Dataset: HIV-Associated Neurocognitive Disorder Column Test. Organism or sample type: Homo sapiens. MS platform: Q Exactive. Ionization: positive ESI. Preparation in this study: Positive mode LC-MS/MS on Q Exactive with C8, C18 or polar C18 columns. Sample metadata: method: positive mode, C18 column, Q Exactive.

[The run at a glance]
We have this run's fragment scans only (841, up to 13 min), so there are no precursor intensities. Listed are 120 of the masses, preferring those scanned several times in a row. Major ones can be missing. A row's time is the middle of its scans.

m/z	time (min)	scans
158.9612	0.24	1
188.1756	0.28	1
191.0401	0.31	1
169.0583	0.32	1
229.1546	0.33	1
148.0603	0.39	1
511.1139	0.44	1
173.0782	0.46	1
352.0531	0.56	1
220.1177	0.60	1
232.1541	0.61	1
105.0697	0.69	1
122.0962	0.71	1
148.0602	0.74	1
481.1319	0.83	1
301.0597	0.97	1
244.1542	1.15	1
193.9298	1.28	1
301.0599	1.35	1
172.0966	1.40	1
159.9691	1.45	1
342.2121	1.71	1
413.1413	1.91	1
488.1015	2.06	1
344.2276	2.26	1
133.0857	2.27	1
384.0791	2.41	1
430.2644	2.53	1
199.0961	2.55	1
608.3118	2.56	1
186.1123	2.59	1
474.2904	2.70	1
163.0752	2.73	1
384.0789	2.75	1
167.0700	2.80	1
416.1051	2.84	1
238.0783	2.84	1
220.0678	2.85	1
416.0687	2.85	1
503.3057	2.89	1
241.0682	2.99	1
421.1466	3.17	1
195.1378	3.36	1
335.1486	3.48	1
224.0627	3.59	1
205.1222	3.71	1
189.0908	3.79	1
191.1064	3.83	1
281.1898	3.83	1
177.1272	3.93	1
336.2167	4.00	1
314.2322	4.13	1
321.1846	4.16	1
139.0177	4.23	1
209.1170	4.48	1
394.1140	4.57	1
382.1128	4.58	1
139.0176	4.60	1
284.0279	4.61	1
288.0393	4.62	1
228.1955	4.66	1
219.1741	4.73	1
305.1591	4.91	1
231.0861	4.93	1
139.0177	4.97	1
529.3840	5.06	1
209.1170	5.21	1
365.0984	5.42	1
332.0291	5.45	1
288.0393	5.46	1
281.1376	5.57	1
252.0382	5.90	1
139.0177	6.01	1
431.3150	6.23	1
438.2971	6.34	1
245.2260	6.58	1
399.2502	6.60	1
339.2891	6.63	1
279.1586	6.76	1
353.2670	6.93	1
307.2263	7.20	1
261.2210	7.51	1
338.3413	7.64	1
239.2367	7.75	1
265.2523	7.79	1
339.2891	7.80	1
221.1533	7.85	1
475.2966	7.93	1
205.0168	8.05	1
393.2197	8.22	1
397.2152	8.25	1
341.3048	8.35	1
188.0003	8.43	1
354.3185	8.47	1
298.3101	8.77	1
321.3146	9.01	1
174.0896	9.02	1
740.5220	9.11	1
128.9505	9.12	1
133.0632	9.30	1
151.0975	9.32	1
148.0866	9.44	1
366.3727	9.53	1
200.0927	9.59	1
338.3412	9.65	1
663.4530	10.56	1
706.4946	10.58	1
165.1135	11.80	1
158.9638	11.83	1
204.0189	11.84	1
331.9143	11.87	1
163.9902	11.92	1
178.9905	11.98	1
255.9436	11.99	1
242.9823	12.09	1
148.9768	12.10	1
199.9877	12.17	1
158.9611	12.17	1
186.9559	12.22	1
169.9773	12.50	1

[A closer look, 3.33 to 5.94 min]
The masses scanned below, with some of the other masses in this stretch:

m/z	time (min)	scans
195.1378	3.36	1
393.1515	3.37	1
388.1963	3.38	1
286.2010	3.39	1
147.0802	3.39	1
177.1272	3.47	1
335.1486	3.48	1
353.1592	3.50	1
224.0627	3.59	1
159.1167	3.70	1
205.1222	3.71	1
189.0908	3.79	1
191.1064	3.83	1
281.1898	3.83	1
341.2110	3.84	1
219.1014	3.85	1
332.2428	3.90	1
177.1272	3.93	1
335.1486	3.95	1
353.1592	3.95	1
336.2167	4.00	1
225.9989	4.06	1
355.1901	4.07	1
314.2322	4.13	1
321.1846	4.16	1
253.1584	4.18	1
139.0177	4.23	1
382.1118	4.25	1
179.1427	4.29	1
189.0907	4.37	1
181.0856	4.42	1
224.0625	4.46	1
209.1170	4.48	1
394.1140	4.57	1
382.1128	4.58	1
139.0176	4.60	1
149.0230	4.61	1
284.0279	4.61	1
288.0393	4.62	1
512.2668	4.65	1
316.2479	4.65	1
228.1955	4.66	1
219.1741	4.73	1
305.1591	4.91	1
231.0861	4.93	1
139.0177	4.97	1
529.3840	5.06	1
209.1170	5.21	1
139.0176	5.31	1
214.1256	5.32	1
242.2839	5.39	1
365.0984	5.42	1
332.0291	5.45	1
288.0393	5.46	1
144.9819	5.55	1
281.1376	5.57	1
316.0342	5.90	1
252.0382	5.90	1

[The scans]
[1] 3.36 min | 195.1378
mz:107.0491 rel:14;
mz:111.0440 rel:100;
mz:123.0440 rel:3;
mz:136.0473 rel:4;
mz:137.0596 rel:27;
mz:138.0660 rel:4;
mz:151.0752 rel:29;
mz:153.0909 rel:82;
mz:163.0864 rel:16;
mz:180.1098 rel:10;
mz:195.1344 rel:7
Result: Ion C12H19O2+, likely [M+H]+ of C12H18O2; structure open. Confidence 0.98.
Assigned peaks: 153.0909 C9H13O2+ loss of C3H6; 151.0752 C9H11O2+ loss of C3H8; 137.0596 C8H9O2+ loss of C4H10; 111.0440 C6H7O2+ loss of C6H12; 107.0491 C7H7O+ loss of C5H12O

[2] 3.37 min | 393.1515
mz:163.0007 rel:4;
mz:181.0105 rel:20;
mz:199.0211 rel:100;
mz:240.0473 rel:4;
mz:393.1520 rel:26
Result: Ion C18H26NaO8+, likely [M+Na]+ of C18H26O8; structure open. Confidence 0.99.
Chance of each structure for C18H26O8 [M+Na]+: CC(C)c1cc(OC2OC(C(=O)O)C(O)C(O)C2O)cc(C(C)C)c1O (11%); not listed (89%)
Assigned peaks: 393.1520 precursor; 199.0211 C6H8NaO6+; 181.0105 C6H6NaO5+

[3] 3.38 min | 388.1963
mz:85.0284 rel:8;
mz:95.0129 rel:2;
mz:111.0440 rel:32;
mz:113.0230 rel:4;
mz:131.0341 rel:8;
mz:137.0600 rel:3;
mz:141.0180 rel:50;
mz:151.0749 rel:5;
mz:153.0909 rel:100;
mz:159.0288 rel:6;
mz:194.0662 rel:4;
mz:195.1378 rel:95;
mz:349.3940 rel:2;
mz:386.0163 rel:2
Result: Comes out with scan 2, and the two masses fit one molecule, C18H26O8, as [M+Na]+ there and [M+NH4]+ here. That would make the ion C18H30NO8+.
Chance of each structure for C18H26O8 [M+NH4]+: CC(C)c1cc(O)cc(C(C)C)c1OC1OC(C(=O)O)C(O)C(O)C1O (in silico) (9%); CC(C)c1cc(OC2OC(C(=O)O)C(O)C(O)C2O)cc(C(C)C)c1O (8%); not listed (83%)
Assigned peaks: 195.1378 C12H19O2+; 159.0288 C6H7O5+; 153.0909 C9H13O2+; 151.0749 C9H11O2+; 141.0180 C6H5O4+; 131.0341 C5H7O4+; 113.0230 C5H5O3+; 111.0440 C6H7O2+; 85.0284 C4H5O2+

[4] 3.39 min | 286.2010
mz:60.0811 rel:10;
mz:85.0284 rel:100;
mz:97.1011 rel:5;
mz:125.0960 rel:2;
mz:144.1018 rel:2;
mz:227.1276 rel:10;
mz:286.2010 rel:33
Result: Composition C15H28NO4+; not identified further. Confidence 1.00. Likely class: Fatty Acyls.
Assigned peaks: 286.2010 precursor; 227.1276 C12H19O4+ loss of C3H9N; 97.1011 C7H13+; 85.0284 C4H5O2+; 60.0811 C3H10N+

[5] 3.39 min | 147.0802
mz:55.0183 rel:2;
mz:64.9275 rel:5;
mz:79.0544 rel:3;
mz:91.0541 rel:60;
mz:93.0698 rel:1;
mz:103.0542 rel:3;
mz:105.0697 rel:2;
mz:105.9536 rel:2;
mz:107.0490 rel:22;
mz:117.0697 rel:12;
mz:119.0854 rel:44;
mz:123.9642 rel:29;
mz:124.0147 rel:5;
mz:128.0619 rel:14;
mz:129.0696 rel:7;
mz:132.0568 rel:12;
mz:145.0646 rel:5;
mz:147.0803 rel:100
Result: Composition C10H11O+; not identified further. Confidence 1.00.
Assigned peaks: 147.0803 precursor; 132.0568 C9H8O+•; 129.0696 C10H9+ loss of H2O; 128.0619 C10H8+•; 119.0854 C9H11+ loss of CO; 117.0697 C9H9+ loss of CH2O; 107.0490 C7H7O+ loss of C3H4; 103.0542 C8H7+ loss of C2H4O; 91.0541 C7H7+ loss of C3H4O; 79.0544 C6H7+ loss of C4H4O

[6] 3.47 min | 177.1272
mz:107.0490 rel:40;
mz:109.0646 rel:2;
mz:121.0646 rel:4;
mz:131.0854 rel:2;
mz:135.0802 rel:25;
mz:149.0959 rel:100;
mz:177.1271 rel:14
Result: Composition C12H17O+; not identified further. Confidence 1.00.
Assigned peaks: 177.1271 precursor; 149.0959 C10H13O+ loss of C2H4; 135.0802 C9H11O+ loss of C3H6; 121.0646 C8H9O+ loss of C4H8; 107.0490 C7H7O+ loss of C5H10

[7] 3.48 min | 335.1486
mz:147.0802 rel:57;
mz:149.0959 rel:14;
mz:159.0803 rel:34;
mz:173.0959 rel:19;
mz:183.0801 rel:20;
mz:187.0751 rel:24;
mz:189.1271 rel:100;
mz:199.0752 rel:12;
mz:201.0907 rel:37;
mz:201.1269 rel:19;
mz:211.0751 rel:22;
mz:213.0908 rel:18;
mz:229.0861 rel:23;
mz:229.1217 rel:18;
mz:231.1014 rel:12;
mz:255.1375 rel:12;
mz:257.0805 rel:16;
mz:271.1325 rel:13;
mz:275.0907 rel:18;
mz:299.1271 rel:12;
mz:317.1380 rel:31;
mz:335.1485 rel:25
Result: Composition C18H23O6+; not identified further. Confidence 0.93.
Assigned peaks: 335.1485 precursor; 317.1380 C18H21O5+ loss of H2O; 299.1271 C18H19O4+ loss of 2 H2O; 275.0907 C15H15O5+ loss of C3H8O; 271.1325 C17H19O3+ loss of CH2O2 + H2O; 257.0805 C15H13O4+; 255.1375 C17H19O2+ loss of CH4O4; 231.1014 C14H15O3+; 229.1217 C15H17O2+; 229.0861 C14H13O3+; 213.0908 C14H13O2+; 201.1269 C14H17O+; 201.0907 C13H13O2+; 199.0752 C13H11O2+; 189.1271 C13H17O+; 187.0751 C12H11O2+; 183.0801 C13H11O+; 173.0959 C12H13O+; 159.0803 C11H11O+; 149.0959 C10H13O+; 147.0802 C10H11O+

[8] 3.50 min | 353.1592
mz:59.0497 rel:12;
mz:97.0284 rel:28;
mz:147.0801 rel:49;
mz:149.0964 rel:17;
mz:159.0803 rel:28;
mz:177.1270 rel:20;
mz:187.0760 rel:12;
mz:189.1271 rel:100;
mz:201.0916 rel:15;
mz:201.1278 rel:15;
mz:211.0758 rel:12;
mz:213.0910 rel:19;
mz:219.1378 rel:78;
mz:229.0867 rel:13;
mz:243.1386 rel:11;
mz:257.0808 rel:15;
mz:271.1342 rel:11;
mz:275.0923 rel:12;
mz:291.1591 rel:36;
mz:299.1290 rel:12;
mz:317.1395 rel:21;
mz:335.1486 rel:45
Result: Best ion formula, uncertain: C18H25O7+. Confidence 0.53.
Assigned peaks: 335.1486 C18H23O6+ loss of H2O; 291.1591 C17H23O4+ loss of CH2O3; 257.0808 C15H13O4+; 243.1386 C16H19O2+; 219.1378 C14H19O2+; 201.1278 C14H17O+; 201.0916 C13H13O2+; 189.1271 C13H17O+; 187.0760 C12H11O2+; 177.1270 C12H17O+; 159.0803 C11H11O+; 149.0964 C10H13O+; 147.0801 C10H11O+; 97.0284 C5H5O2+; 59.0497 C3H7O+

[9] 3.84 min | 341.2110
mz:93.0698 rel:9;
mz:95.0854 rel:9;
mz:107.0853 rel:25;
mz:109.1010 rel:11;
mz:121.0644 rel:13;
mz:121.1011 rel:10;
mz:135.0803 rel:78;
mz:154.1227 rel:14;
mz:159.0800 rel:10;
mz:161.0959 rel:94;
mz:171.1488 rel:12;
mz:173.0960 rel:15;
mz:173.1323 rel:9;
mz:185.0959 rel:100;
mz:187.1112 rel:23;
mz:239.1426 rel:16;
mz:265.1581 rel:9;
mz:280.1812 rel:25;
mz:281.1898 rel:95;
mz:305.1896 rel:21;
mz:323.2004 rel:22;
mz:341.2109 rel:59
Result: Tentatively CC(=O)C1(O)CCC2C3CC(C)C4=CC(=O)C=CC4(C)C3C(O)CC21C (C22H30O4, [M+H-H2O]+). Confidence 0.51. Likely class: Steroids and steroid derivatives.
Chance of each structure: CC(=O)C1(O)CCC2C3CC(C)C4=CC(=O)C=CC4(C)C3C(O)CC21C as [M+H-H2O]+ (51%); CC1CC2C(C(O)CC3(C)C2CCC3(O)C(O)CO)C2(C)C=CC(=O)C=C12 as [M+H-2H2O]+ (5%); CC(=O)C1(O)CCC2C3CCC4=CC(=O)C(C)=CC4(C)C3C(O)CC21C as [M+H-H2O]+ (5%); not listed (39%)
Assigned peaks: 341.2109 precursor; 323.2004 C22H27O2+ loss of H2O; 305.1896 C22H25O+ loss of 2 H2O; 281.1898 C20H25O+ loss of C2H4O2; 280.1812 C20H24O+•; 265.1581 C19H21O+ loss of C3H8O2; 239.1426 C17H19O+; 187.1112 C13H15O+; 185.0959 C13H13O+; 173.1323 C13H17+; 173.0960 C12H13O+; 161.0959 C11H13O+; 159.0800 C11H11O+; 135.0803 C9H11O+; 121.1011 C9H13+; 121.0644 C8H9O+; 109.1010 C8H13+; 107.0853 C8H11+; 95.0854 C7H11+; 93.0698 C7H9+

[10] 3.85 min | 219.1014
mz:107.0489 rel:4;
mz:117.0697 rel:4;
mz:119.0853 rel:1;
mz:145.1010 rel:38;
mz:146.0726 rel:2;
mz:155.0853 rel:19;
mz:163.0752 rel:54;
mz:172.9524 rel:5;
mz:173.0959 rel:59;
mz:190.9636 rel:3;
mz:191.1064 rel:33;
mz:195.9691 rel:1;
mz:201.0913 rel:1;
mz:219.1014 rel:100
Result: Composition C13H15O3+; not identified further. Confidence 1.00. Likely class: Phenylpropanoic acids.
Assigned peaks: 219.1014 precursor; 191.1064 C12H15O2+ loss of CO; 173.0959 C12H13O+ loss of CH2O2; 163.0752 C10H11O2+ loss of C3H4O; 155.0853 C12H11+ loss of CH2O2 + H2O; 145.1010 C11H13+ loss of C2H2O3; 117.0697 C9H9+; 107.0489 C7H7O+

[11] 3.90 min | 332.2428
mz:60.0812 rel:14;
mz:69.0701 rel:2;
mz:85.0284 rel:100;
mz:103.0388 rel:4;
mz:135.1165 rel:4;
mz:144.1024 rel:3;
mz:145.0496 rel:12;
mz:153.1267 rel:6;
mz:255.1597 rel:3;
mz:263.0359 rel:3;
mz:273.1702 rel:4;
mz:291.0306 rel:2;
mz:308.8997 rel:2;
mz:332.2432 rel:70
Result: Lipid: CAR 10:0;O (C17H33NO5, [M+H]+). Only the carbons, unsaturation and extra oxygens of the chain are known.
Assigned peaks: 332.2432 precursor; 153.1267 C10H17O+; 145.0496 C6H9O4+; 135.1165 C10H15+; 103.0388 C4H7O3+; 85.0284 C4H5O2+; 60.0812 C3H10N+

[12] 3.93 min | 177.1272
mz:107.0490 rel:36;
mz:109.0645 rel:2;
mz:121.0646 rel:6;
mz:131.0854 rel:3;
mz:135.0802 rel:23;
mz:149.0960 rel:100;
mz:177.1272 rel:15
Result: Composition C12H17O+; not identified further. Confidence 1.00.
Assigned peaks: 177.1272 precursor; 149.0960 C10H13O+ loss of C2H4; 135.0802 C9H11O+ loss of C3H6; 121.0646 C8H9O+ loss of C4H8; 107.0490 C7H7O+ loss of C5H10

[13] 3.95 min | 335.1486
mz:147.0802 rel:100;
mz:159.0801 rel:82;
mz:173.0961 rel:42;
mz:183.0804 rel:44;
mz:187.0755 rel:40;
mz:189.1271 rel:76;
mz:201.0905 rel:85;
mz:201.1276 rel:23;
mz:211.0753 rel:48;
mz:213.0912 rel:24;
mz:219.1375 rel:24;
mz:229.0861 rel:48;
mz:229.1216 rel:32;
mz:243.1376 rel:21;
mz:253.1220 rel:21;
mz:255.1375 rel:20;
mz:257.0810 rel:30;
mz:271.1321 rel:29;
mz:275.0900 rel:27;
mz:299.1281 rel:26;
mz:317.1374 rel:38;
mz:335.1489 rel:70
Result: Composition C18H23O6+; not identified further. Confidence 0.93.
Assigned peaks: 335.1489 precursor; 317.1374 C18H21O5+ loss of H2O; 299.1281 C18H19O4+ loss of 2 H2O; 271.1321 C17H19O3+ loss of CH2O2 + H2O; 257.0810 C15H13O4+; 255.1375 C17H19O2+ loss of CH4O4; 253.1220 C17H17O2+; 243.1376 C16H19O2+ loss of C2H4O4; 229.1216 C15H17O2+; 229.0861 C14H13O3+; 219.1375 C14H19O2+; 213.0912 C14H13O2+; 201.1276 C14H17O+; 201.0905 C13H13O2+; 189.1271 C13H17O+; 187.0755 C12H11O2+; 183.0804 C13H11O+; 173.0961 C12H13O+; 159.0801 C11H11O+; 147.0802 C10H11O+

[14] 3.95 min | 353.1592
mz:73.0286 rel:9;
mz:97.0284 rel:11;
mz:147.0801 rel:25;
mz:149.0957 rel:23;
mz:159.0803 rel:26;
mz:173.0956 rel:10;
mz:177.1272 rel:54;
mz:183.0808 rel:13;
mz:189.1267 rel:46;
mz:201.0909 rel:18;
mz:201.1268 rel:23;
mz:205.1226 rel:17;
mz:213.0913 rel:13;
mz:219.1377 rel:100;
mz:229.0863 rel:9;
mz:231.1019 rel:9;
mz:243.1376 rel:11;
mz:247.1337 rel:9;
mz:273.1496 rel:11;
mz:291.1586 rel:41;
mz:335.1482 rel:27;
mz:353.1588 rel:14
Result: Best ion formula, uncertain: C18H25O7+. Confidence 0.53.
Assigned peaks: 353.1588 precursor; 335.1482 C18H23O6+ loss of H2O; 291.1586 C17H23O4+ loss of CH2O3; 243.1376 C16H19O2+; 231.1019 C14H15O3+; 219.1377 C14H19O2+; 205.1226 C13H17O2+; 201.1268 C14H17O+; 201.0909 C13H13O2+; 189.1267 C13H17O+; 183.0808 C13H11O+; 177.1272 C12H17O+; 173.0956 C12H13O+; 159.0803 C11H11O+; 149.0957 C10H13O+; 147.0801 C10H11O+; 97.0284 C5H5O2+; 73.0286 C3H5O2+

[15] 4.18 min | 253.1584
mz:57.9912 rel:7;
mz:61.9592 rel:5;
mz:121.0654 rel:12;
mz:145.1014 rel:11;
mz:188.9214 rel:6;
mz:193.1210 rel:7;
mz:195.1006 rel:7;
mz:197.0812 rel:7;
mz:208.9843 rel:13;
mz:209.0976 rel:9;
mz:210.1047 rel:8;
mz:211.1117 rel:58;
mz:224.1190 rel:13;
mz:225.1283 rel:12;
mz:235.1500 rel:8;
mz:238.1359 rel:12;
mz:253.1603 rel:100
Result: Precursor loses C2H4 to 225.1283, C3H6 to 211.1117. Candidate ion formulas, none certain: C18H21O+, score 0.80. If C18H21O+: assigned ions: 211.1117 C15H15O+, 145.1014 C11H13+, 121.0654 C8H9O+.

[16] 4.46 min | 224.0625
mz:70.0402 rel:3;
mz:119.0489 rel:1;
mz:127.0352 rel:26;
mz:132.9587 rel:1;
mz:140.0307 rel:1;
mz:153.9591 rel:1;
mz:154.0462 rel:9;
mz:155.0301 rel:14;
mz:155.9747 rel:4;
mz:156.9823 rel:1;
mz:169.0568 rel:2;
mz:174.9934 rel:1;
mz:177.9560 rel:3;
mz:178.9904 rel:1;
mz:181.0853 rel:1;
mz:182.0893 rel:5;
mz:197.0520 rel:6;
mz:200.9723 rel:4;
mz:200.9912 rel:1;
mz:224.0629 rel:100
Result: [M+H]+ of C10H7F2N3O; a weak lead is 1-(2,4-difluorophenyl)-2-(1,2,4-triazol-1-yl)ethanone, O=C(Cn1cncn1)c1ccc(F)cc1F or something close to it. Confidence 0.52. Likely class: Organooxygen compounds.
Chance of each structure for C10H7F2N3O [M+H]+: 1-(2,4-difluorophenyl)-2-(1,2,4-triazol-1-yl)ethanone, O=C(Cn1cncn1)c1ccc(F)cc1F (34%); 1-(2,5-difluorophenyl)-2-(1,2,4-triazol-1-yl)ethanone, O=C(Cn1cncn1)c1cc(F)ccc1F (3%); 1-(2,6-difluorophenyl)-2-(1,2,4-triazol-1-yl)ethanone, O=C(Cn1cncn1)c1c(F)cccc1F (3%); not listed (60%)
Assigned peaks: 224.0629 precursor; 197.0520 C9H7F2N2O+ loss of HCN; 169.0568 C8H7F2N2+ loss of C2HNO; 155.0301 C8H5F2O+ loss of C2H3N3; 154.0462 C8H6F2N+ loss of C2H2N2O; 127.0352 C7H5F2+ loss of C3H3N3O

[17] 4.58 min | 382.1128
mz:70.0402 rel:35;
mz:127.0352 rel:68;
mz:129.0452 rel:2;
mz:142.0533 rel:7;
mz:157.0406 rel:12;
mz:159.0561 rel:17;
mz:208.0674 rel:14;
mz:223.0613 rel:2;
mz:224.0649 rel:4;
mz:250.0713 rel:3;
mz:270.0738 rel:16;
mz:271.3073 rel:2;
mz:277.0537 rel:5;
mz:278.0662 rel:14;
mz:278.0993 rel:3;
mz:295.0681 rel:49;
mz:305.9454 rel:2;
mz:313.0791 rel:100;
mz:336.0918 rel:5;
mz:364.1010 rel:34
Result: Best ion formula, uncertain: C16H15F3N5O3+. Confidence 0.67.
Assigned peaks: 364.1010 C16H13F3N5O2+ loss of H2O; 313.0791 C14H12F3N2O3+ loss of C2H3N3; 295.0681 C14H10F3N2O2+ loss of C2H5N3O; 278.0662 C14H9F3N2O+•; 270.0738 C13H11F3NO2+; 208.0674 C10H8F2N3+; 159.0561 C6H8FN2O2+; 157.0406 C6H6FN2O2+; 127.0352 C7H5F2+

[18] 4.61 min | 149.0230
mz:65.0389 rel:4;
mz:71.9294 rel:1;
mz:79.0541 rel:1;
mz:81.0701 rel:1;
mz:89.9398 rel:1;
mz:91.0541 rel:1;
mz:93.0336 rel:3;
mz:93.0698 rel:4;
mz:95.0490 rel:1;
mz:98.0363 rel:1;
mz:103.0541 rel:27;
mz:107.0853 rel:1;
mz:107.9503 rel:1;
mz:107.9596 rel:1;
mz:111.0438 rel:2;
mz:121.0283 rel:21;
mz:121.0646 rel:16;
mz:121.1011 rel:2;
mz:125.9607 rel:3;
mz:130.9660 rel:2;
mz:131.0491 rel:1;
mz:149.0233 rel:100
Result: Composition C8H5O3+; not identified further.

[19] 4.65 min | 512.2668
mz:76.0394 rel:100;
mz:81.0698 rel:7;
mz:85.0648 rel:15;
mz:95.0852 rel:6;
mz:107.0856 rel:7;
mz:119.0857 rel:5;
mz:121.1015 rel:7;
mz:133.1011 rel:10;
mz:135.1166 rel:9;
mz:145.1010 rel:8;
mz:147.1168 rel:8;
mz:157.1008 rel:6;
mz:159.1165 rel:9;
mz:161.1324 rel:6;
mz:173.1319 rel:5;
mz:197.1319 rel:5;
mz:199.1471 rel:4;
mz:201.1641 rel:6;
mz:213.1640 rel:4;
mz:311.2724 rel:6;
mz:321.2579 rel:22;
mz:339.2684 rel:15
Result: Ion C26H42NO7S+, likely [M+H]+ of C26H41NO7S; structure open. Confidence 0.71. Likely class: Steroids and steroid derivatives.
Chance of each structure: CC(CCC(=O)NCC(=O)O)C1CCC2C3CC=C4CC(OS(=O)(=O)O)CCC4(C)C3CCC12C as [M+H]+ (27%); CC(CCC(=O)NCC(=O)O)C1CCC2C3C(O)CC4CC(OS(=O)(=O)O)CCC4(C)C3CCC12C as [M+H-H2O]+ (5%); not listed (68%)
Assigned peaks: 339.2684 C24H35O+; 321.2579 C24H33+; 311.2724 C23H35+; 213.1640 C16H21+; 201.1641 C15H21+; 199.1471 C15H19+; 197.1319 C15H17+; 173.1319 C13H17+; 161.1324 C12H17+; 159.1165 C12H15+; 157.1008 C12H13+; 147.1168 C11H15+; 145.1010 C11H13+; 135.1166 C10H15+; 133.1011 C10H13+; 121.1015 C9H13+; 119.0857 C9H11+; 107.0856 C8H11+; 95.0852 C7H11+; 85.0648 C5H9O+; 81.0698 C6H9+; 76.0394 C2H6NO2+

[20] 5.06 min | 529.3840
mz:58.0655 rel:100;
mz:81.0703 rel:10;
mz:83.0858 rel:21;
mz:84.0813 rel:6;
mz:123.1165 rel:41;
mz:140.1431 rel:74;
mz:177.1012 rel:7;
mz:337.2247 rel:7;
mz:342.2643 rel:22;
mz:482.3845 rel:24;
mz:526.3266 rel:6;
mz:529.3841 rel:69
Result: Ion C28H53N2O7+, likely [M+H]+ of C28H52N2O7; structure open. Confidence 0.86.
Assigned peaks: 529.3841 precursor; 342.2643 C19H36NO4+; 177.1012 C10H13N2O+; 140.1431 C9H18N+; 123.1165 C9H15+; 84.0813 C5H10N+; 83.0858 C6H11+; 81.0703 C6H9+; 58.0655 C3H8N+

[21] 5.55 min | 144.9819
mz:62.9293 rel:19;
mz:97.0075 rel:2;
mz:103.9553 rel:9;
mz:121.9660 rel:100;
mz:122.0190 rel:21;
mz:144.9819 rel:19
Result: Likely inorganic or metal-containing ion. Confidence 0.80.

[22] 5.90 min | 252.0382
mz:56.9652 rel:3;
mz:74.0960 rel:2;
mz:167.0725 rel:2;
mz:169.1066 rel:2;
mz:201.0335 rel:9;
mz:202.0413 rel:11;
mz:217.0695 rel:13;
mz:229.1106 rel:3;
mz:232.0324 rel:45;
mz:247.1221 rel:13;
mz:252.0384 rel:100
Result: Ion C13H9ClF2N+, likely [M+H]+ of C13H8ClF2N; structure open. Confidence 0.90.
Chance of each structure for C13H8ClF2N [M+H]+: FC(F)n1c2ccccc2c2cc(Cl)ccc21 (in silico) (16%); FC(F)n1c2ccccc2c2ccc(Cl)cc21 (in silico) (3%); not listed (81%)
Assigned peaks: 252.0384 precursor; 232.0324 C13H8ClFN+ loss of HF; 217.0695 C13H9F2N+•; 202.0413 C12H9ClN+ loss of CF2; 201.0335 C12H8ClN+•

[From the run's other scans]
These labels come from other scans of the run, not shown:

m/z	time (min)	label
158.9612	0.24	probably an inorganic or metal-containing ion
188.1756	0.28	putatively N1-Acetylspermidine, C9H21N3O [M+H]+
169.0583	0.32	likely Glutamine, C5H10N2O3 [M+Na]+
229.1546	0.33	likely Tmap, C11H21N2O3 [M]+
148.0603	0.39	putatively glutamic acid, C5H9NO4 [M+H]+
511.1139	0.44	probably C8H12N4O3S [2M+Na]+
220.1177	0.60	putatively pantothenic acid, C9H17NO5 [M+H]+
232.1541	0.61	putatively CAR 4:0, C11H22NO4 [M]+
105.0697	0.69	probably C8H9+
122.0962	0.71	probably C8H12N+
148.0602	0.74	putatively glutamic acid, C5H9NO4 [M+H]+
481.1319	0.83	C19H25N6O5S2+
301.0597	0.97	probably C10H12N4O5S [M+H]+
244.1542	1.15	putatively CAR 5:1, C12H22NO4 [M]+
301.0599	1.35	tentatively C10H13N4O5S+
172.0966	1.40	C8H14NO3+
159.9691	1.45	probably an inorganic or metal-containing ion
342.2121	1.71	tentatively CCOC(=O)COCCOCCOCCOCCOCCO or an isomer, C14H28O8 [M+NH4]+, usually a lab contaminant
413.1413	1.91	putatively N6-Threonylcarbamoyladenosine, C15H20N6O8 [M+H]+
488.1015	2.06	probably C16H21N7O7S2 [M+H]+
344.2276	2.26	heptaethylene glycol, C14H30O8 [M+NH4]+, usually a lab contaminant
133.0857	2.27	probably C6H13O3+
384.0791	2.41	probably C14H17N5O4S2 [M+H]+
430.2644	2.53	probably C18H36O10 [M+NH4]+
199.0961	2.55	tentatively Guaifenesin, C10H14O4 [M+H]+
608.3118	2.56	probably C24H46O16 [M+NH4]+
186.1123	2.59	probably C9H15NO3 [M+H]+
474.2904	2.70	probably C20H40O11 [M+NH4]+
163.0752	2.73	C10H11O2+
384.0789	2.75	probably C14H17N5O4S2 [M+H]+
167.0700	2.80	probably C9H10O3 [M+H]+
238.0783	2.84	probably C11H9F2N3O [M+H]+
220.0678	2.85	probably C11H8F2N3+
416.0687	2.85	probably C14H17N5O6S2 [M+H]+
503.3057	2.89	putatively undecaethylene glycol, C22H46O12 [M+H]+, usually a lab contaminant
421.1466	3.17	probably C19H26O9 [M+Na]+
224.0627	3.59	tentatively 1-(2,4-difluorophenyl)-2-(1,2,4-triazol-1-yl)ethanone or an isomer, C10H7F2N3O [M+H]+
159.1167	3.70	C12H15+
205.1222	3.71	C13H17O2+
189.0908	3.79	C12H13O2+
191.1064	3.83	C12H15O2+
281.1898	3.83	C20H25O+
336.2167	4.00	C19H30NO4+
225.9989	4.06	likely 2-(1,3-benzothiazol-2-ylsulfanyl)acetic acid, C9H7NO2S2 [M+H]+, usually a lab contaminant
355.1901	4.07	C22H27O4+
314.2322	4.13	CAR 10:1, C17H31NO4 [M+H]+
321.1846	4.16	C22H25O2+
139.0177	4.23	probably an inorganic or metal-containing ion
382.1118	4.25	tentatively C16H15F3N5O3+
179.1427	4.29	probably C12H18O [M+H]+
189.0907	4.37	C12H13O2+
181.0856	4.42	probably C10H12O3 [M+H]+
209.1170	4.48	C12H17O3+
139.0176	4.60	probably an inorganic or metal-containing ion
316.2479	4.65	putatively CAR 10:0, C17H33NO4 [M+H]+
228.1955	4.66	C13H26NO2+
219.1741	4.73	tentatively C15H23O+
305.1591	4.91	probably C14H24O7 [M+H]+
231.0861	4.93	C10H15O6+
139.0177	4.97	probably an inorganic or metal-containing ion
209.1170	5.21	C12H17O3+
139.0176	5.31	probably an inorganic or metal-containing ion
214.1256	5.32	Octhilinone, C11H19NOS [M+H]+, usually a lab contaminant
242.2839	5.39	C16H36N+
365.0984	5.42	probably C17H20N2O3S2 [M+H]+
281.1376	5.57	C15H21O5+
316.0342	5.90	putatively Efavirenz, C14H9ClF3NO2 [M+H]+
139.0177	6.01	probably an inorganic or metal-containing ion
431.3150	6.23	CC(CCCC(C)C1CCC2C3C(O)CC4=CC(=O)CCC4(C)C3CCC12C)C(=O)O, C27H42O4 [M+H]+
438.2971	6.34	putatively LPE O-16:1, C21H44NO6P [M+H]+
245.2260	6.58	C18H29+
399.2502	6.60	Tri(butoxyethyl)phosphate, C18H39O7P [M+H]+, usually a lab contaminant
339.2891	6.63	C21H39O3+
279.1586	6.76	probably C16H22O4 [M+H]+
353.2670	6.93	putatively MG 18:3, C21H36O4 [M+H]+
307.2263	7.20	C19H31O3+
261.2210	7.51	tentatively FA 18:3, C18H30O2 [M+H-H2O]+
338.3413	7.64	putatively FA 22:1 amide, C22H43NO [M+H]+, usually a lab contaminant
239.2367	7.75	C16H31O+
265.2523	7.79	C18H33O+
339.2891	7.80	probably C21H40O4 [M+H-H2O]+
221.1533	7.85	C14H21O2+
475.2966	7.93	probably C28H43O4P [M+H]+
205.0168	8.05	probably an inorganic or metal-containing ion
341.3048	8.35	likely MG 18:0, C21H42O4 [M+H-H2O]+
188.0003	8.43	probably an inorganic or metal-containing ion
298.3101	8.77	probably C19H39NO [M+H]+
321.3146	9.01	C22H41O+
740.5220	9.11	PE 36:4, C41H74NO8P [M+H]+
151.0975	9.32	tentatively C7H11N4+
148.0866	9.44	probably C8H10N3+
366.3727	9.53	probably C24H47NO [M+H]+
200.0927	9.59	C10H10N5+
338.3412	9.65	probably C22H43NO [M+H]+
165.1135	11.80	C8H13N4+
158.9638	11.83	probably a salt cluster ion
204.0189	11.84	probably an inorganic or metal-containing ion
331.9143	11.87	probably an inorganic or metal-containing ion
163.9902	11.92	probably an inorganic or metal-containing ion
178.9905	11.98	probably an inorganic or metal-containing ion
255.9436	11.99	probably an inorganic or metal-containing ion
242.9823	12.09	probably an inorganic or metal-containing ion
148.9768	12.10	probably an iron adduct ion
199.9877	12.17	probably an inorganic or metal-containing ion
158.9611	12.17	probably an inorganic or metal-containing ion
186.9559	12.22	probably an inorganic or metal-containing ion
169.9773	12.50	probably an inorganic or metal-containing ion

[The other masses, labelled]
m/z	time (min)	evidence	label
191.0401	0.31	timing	probably [M+2Na-H]+ of the molecule that gives 169.0583 (likely Glutamine)
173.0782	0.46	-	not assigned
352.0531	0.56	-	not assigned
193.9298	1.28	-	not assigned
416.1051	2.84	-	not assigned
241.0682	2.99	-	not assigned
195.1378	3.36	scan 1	probably C12H18O2 [M+H]+
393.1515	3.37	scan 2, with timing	probably [M+Na]+ of the molecule that gives 388.1963 (C18H26O8)
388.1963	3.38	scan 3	probably C18H26O8 [M+NH4]+
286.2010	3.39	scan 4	C15H28NO4+
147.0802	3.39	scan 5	C10H11O+
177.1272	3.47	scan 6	C12H17O+
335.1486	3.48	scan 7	C18H23O6+
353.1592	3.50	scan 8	tentatively C18H25O7+
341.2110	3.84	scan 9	tentatively CC(=O)C1(O)CCC2C3CC(C)C4=CC(=O)C=CC4(C)C3C(O)CC21C, C22H30O4 [M+H-H2O]+
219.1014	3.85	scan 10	C13H15O3+
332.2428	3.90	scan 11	CAR 10:0;O, C17H33NO5 [M+H]+
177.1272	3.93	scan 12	C12H17O+
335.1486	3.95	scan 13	C18H23O6+
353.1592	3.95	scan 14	tentatively C18H25O7+
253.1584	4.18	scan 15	not assigned
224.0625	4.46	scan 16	tentatively 1-(2,4-difluorophenyl)-2-(1,2,4-triazol-1-yl)ethanone or an isomer, C10H7F2N3O [M+H]+
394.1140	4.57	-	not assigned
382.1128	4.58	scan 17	tentatively C16H15F3N5O3+
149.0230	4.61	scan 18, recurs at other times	probably C8H5O3+ (perhaps background, or a peak's tail)
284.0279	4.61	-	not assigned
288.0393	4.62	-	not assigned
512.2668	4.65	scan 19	probably C26H41NO7S [M+H]+
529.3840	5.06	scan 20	probably C28H52N2O7 [M+H]+
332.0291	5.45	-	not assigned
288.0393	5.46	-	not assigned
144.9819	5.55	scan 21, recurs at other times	probably an inorganic or metal-containing ion (perhaps background, or a peak's tail)
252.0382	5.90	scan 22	probably C13H8ClF2N [M+H]+
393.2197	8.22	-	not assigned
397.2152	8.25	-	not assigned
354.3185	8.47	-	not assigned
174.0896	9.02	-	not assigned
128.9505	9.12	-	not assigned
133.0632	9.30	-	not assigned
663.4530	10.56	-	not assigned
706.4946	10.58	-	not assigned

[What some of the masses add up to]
- At 0.32 min, 2 masses probably come from one molecule, likely Glutamine (C5H10N2O3): 169.0583 [M+Na]+ and 191.0401 [M+2Na-H]+.
- At 3.38 min, 2 masses probably come from one molecule, C18H26O8: 388.1963 [M+NH4]+ and 393.1515 [M+Na]+.